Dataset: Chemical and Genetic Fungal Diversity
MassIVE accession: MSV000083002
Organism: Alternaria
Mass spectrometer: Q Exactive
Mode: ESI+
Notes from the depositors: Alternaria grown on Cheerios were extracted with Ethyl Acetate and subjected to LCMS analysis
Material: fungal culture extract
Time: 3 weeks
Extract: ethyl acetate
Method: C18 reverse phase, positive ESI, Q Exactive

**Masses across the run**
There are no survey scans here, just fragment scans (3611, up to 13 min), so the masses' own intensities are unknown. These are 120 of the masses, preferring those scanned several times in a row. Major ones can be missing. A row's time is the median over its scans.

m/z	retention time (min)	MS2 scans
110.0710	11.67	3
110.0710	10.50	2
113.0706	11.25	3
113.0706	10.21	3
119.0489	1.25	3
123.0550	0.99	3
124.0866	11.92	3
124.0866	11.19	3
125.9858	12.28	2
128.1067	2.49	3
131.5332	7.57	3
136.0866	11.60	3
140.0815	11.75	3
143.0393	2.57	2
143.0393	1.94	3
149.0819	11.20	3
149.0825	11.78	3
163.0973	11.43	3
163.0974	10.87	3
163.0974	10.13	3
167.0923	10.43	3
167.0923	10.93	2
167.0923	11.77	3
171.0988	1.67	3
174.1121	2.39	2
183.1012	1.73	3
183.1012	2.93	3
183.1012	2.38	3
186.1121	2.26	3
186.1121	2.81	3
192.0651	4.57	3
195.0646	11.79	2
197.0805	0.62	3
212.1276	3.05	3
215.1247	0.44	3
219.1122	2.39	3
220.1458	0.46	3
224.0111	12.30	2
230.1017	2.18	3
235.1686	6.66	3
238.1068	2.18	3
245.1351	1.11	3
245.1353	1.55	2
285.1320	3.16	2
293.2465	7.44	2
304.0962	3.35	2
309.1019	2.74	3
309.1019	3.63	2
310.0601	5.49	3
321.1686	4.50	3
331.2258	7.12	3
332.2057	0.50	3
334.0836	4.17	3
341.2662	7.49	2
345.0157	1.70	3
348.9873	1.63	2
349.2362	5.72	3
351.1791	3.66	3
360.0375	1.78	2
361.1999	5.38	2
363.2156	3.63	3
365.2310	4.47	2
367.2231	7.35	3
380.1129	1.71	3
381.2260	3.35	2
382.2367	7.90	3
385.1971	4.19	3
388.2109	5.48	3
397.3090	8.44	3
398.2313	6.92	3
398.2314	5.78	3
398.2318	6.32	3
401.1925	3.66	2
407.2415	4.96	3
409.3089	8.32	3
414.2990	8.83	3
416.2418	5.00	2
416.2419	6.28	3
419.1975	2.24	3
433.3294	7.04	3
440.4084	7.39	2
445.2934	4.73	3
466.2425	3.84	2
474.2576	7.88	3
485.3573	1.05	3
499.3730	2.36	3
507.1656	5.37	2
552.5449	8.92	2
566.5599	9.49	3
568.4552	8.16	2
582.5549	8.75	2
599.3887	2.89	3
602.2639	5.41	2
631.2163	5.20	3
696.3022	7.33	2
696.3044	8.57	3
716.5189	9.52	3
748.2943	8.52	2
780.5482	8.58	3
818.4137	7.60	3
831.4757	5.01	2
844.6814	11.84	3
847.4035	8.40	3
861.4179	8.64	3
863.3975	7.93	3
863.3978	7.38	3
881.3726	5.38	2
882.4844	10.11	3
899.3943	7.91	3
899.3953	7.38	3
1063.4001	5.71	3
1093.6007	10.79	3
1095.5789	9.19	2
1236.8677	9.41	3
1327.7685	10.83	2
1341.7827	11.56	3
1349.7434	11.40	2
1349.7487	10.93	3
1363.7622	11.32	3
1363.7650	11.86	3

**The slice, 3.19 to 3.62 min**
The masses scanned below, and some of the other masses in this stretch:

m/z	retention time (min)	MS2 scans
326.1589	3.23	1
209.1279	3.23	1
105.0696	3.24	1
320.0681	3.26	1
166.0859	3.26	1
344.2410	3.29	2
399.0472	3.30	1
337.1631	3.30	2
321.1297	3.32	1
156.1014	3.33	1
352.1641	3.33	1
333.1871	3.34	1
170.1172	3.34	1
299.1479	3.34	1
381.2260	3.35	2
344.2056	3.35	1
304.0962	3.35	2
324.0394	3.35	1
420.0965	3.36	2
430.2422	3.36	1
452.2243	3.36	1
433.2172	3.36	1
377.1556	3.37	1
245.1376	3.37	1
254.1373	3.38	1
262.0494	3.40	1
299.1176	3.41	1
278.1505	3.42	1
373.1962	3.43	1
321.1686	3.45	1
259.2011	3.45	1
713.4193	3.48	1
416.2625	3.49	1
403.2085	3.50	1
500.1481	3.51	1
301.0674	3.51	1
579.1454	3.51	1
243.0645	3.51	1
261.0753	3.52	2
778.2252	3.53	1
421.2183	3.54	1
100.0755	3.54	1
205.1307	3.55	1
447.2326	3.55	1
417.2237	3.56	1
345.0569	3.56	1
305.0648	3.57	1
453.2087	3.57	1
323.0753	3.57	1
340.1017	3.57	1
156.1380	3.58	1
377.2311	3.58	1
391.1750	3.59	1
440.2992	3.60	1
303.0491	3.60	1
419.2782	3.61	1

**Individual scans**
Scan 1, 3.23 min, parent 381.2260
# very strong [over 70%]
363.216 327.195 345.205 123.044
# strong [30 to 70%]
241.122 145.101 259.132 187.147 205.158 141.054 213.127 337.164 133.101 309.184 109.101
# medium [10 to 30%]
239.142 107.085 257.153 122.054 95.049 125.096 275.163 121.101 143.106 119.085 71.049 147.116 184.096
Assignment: C21H33O6+; most likely C21H32O6 as [M+H]+. No structure assigned.

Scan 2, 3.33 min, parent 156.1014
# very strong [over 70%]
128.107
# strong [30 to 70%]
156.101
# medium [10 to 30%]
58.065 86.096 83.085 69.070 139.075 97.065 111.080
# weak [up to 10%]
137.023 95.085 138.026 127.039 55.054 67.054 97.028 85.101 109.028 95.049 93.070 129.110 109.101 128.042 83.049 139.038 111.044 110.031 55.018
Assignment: Neutral losses: CO (carbon monoxide) to 128.107. Level 3: C8H13NO2 | [M+H]+ | Bemegride or isomer | CCC1(C)CC(=O)NC(=O)C1

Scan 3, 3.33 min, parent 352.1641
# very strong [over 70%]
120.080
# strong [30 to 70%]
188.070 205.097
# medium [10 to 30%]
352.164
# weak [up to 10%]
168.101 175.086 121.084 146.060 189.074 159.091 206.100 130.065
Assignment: H-phe-trp-oh, C20H21N3O3, [M+H]+, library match (level 2). SMILES N(C(=O)C(N)Cc1ccccc1)C(Cc1c[nH]c2ccccc12)C(=O)O Regioisomers cannot be ruled out by MS2.

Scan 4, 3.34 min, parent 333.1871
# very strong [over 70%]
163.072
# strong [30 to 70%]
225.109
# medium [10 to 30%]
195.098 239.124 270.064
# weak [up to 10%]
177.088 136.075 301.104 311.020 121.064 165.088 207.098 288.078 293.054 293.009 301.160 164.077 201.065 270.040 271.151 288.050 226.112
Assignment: C12H25N6O5+; most likely C12H24N6O5 as [M+H]+. No structure assigned.
Chance of each structure for C12H24N6O5 [M+H]+: COCN(COC)c1nc(NCO)nc(N(COC)COC)n1 47%; COCNc1nc(N(CO)COC)nc(N(COC)COC)n1 30%; none of these 23%

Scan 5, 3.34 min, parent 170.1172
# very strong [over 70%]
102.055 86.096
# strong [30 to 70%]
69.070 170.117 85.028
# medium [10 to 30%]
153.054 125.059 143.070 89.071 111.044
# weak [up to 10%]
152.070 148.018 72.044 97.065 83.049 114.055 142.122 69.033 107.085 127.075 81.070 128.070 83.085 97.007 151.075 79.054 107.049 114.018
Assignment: Ion formula C9H16NO2+; adduct and structure open.

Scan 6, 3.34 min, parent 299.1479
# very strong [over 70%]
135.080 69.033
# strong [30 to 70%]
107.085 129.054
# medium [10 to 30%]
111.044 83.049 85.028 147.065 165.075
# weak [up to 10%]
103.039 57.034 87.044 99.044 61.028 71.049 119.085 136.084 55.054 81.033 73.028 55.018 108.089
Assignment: Fragment formulas: 135.080 C9H11O+, 129.054 C6H9O3+, 107.085 C8H11+, 69.033 C4H5O+. C15H23O6+; most likely C15H22O6 as [M+H]+. No structure assigned.
Chance of each structure for C15H22O6 [M+H]+: Cc1ccc(C2OCC(O)C(C(O)C(O)CO)O2)cc1C 14%; Cc1ccc(C2OC(CO)C(O)C(C(O)CO)O2)cc1C 11%; Cc1ccc(C2OCC(O)C(C(O)C(O)CO)O2)c(C)c1 5%; none of these 70%

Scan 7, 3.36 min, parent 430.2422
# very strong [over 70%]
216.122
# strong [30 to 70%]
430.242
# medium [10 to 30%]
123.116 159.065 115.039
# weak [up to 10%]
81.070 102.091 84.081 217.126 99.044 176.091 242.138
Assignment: Assigned product ions: 216.122 C10H18NO4+, 159.065 C7H11O4+, 123.116 C9H15+, 115.039 C5H7O3+. Ion formula C21H36NO8+; adduct and structure open.

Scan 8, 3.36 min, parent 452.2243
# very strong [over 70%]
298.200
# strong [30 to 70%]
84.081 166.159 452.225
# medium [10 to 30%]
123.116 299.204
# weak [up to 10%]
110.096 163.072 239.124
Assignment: Assigned product ions: 298.200 C16H28NO4+, 166.159 C11H20N+, 84.081 C5H10N+. [M+Na]+ of C21H35NO8; best candidate, uncertain: COC(=O)CCC(=O)OCCN1C(C)(C)CC(OC(=O)CCC(=O)OC)CC1(C)C.
Chance of each structure for C21H35NO8 [M+Na]+: COC(=O)CCC(=O)OCCN1C(C)(C)CC(OC(=O)CCC(=O)OC)CC1(C)C 52%; none of these 48%

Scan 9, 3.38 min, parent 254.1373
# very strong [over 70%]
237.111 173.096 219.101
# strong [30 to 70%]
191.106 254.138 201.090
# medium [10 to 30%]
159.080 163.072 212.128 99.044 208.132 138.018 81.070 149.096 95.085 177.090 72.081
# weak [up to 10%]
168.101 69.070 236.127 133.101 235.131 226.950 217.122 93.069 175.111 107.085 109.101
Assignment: Ion formula C13H20NO4+; adduct and structure open.

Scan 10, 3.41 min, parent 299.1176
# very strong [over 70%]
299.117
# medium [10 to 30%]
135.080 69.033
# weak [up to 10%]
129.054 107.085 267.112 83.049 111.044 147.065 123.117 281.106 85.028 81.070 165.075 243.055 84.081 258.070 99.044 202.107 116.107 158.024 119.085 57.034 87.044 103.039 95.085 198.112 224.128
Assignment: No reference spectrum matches. Formula: undetermined. Neutral losses: H2O to 281.106, C4H8 to 243.055. Low-mass fragments fit 135.080 C9H11O+, 107.085 C8H11+, 85.028 C4H5O2+, 83.049 C5H7O+, 69.033 C4H5O+.

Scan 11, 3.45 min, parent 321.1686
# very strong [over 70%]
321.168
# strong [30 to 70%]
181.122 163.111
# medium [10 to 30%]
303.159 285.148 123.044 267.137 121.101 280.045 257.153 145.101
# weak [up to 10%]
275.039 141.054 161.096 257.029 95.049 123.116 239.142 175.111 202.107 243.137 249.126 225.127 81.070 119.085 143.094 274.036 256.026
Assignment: Assigned product ions: 303.159 C18H23O4+, 181.122 C11H17O2+, 163.111 C11H15O+. Ion formula C18H25O5+; adduct and structure open.

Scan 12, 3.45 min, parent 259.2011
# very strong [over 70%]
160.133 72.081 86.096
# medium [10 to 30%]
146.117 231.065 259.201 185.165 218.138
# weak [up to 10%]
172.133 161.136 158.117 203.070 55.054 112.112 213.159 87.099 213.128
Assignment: C13H27N2O3+; most likely C13H26N2O3 as [M+H]+. No structure assigned.
Chance of each structure for C13H26N2O3 [M+H]+: CCOC(=O)C(NC(=O)C(N)C(C)C)C(C)CC (in silico) 13%; none of these 87%

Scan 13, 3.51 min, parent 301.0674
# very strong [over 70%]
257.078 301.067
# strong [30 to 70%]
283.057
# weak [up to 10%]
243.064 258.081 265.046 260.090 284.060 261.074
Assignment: Assigned ions: 283.057 C14H12NaO5+, 257.078 C13H14NaO4+. C14H14NaO6+; most likely C14H14O6 as [M+Na]+. No structure assigned.
Chance of each structure for C14H14O6 [M+Na]+: Alternarienonic acid, COc1cc(O)c(C(=O)O)c(C2=C(C)CC(O)C2=O)c1 12%; COc1cc(O)c2c(c1)C(C(=O)O)=C(C)CC(O)C2=O 3%; none of these 85%

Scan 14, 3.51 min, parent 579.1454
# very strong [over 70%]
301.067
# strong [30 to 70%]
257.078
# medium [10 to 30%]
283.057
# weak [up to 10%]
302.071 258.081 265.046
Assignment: Elutes with scan 13, and the two masses fit one molecule, C14H14O6, as [M+Na]+ there and [2M+Na]+ here. The ion is then C28H28NaO12+.

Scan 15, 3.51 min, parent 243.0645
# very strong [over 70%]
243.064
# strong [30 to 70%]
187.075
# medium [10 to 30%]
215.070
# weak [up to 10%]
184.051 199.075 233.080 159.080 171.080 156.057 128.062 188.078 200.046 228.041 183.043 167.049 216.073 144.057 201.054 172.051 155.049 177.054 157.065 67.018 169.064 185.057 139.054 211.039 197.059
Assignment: Ion formula C14H11O4+; adduct and structure open.

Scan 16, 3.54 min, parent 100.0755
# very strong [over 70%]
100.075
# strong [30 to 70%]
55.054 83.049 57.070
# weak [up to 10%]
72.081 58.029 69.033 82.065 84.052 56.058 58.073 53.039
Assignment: Ion formula C5H10NO+; adduct and structure open.

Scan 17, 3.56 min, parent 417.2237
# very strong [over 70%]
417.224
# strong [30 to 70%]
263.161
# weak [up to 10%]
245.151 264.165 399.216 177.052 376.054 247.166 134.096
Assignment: C22H34NaO6+; most likely C22H34O6 as [M+Na]+. No structure assigned.

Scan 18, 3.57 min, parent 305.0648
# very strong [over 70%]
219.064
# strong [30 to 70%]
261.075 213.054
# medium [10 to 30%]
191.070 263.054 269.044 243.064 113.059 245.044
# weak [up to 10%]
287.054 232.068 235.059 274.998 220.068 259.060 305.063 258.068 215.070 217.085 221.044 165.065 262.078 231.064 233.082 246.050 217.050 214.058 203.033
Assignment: Ion formula C15H13O7+; adduct and structure open.

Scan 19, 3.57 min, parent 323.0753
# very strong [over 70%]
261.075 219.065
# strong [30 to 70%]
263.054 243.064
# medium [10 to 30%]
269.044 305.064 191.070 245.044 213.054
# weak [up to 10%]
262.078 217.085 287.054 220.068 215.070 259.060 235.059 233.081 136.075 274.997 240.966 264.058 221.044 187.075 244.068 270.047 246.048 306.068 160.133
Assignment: Fragment formulas: 263.054 C13H11O6+, 261.075 C14H13O5+, 219.065 C12H11O4+. C15H15O8+; most likely C15H14O8 as [M+H]+. No structure assigned.
Chance of each structure for C15H14O8 [M+H]+: COc1cc(O)c(C(=O)O)c(C2=CC(=O)OC2(C)CC(=O)O)c1 32%; COc1cc(O)c2c(c1)C1(CC(=O)O)OC(=O)CC1(C)OC2=O 8%; COc1cc(O)c2c(c1)C(=CC(=O)O)C(C)(CC(=O)O)OC2=O 6%; none of these 54%

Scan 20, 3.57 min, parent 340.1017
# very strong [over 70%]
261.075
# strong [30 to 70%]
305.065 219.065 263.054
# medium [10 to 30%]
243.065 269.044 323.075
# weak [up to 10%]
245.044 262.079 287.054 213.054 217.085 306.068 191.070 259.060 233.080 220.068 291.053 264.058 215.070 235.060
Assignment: Comes out with scan 19, and the two masses fit one molecule, C15H14O8, as [M+H]+ there and [M+NH4]+ here. So this ion is probably C15H18NO8+.
Chance of each structure for C15H14O8 [M+NH4]+: COc1cc(O)c(C(=O)O)c(C2=CC(=O)OC2(C)CC(=O)O)c1 30%; COc1cc(O)c2c(c1)C1(CC(=O)O)OC(=O)CC1(C)OC2=O 16%; COc1cc(O)c2c(c1)C(=CC(=O)O)C(C)(CC(=O)O)OC2=O 14%; COc1cc(O)c2c(c1)C1(CC(=O)OC1(C)CC(=O)O)OC2=O 6%; none of these 34%

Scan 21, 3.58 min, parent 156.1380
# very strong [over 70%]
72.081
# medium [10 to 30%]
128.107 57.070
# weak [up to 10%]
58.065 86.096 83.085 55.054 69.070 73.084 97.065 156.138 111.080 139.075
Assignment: Ion formula C9H18NO+; adduct and structure open.
Chance of each structure: Imagabalin, CCCC(C)CC(N)CC(=O)O as [M+H-H2O]+ 22%; 5-amino-2,6-dimethylhept-2-en-4-one, CC(C)=CC(=O)C(N)C(C)C as [M+H]+ 9%; 5-amino-2-methyloct-2-en-4-one, CCCC(N)C(=O)C=C(C)C as [M+H]+ 4%; none of these 65%

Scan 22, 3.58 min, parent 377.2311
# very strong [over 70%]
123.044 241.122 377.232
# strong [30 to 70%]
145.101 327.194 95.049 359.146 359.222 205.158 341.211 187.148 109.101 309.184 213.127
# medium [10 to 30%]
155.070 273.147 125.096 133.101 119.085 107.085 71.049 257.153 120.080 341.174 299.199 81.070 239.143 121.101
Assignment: Assigned product ions: 145.101 C11H13+, 123.044 C7H7O2+. Precursor ion composition C22H33O5+; no structure assigned.

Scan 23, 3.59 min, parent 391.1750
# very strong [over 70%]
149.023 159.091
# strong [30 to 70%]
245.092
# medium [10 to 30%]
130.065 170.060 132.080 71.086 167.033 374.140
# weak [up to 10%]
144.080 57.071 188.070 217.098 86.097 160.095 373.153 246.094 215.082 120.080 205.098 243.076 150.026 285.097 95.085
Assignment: [M+H]+, C22H22N4O3, NC(Cc1c[nH]c2ccccc12)C(=O)NC(Cc1c[nH]c2ccccc12)C(=O)O, H-trp-trp-oh [level 2] Regioisomers cannot be ruled out by MS2.

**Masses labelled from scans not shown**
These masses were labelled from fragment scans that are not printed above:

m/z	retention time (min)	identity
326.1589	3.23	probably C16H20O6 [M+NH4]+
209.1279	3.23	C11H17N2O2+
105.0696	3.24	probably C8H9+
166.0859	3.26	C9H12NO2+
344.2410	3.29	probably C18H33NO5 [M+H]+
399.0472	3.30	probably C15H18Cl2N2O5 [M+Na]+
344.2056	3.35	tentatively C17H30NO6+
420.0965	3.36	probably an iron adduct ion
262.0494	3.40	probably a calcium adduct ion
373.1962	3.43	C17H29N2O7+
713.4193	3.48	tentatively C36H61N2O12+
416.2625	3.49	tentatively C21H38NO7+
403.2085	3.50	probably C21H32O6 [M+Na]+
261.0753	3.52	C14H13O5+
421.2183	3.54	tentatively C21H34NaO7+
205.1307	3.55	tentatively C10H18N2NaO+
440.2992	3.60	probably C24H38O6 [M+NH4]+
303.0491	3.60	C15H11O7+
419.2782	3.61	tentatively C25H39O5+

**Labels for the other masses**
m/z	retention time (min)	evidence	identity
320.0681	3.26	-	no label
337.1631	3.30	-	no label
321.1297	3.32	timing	probably [M+Na]+ of the molecule that gives 299.1479 (C15H22O6)
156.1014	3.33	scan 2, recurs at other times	tentatively Bemegride or an isomer, C8H13NO2 [M+H]+ (perhaps background, or a peak's tail)
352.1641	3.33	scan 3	putatively H-phe-trp-oh, C20H21N3O3 [M+H]+
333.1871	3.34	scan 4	probably C12H24N6O5 [M+H]+
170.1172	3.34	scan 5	C9H16NO2+
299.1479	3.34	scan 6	probably C15H22O6 [M+H]+
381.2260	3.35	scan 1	probably C21H32O6 [M+H]+
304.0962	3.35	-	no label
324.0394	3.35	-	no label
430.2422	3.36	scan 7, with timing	probably [M+H]+ of the molecule that gives 452.2243 (C21H35NO8), usually a lab contaminant
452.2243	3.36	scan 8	tentatively COC(=O)CCC(=O)OCCN1C(C)(C)CC(OC(=O)CCC(=O)OC)CC1(C)C, C21H35NO8 [M+Na]+, usually a lab contaminant
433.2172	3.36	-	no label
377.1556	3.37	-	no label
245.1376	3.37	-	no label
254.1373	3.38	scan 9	C13H20NO4+
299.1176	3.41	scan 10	no label
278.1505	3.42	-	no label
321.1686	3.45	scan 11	C18H25O5+
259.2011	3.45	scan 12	probably C13H26N2O3 [M+H]+
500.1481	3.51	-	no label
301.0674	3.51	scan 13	probably C14H14O6 [M+Na]+
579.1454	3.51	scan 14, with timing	probably [2M+Na]+ of the molecule that gives 301.0674 (C14H14O6)
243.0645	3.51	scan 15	C14H11O4+
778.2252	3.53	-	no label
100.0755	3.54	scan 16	C5H10NO+
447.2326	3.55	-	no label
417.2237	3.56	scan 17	probably C22H34O6 [M+Na]+
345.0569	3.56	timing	probably [M+Na]+ of the molecule that gives 323.0753 (C15H14O8)
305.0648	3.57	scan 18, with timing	probably [M+H-H2O]+ of the molecule that gives 323.0753 (C15H14O8)
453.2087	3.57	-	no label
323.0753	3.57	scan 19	probably C15H14O8 [M+H]+
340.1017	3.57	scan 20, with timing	probably [M+NH4]+ of the molecule that gives 323.0753 (C15H14O8)
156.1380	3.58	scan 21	C9H18NO+
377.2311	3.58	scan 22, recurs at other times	C22H33O5+ (perhaps background, or a peak's tail)
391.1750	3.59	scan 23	putatively H-trp-trp-oh, C22H22N4O3 [M+H]+

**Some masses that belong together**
- At 3.34 min, 2 masses probably come from one molecule, C15H22O6: 299.1479 [M+H]+ and 321.1297 [M+Na]+.
- At 3.36 min, 2 masses probably come from one molecule, tentatively COC(=O)CCC(=O)OCCN1C(C)(C)CC(OC(=O)CCC(=O)OC)CC1(C)C (C21H35NO8), usually a lab contaminant: 452.2243 [M+Na]+ and 430.2422 [M+H]+.
- At 3.51 min, 2 masses probably come from one molecule, C14H14O6: 301.0674 [M+Na]+ and 579.1454 [2M+Na]+.
- At 3.57 min, 4 masses probably come from one molecule, C15H14O8: 323.0753 [M+H]+, 345.0569 [M+Na]+, 340.1017 [M+NH4]+ and 305.0648 [M+H-H2O]+.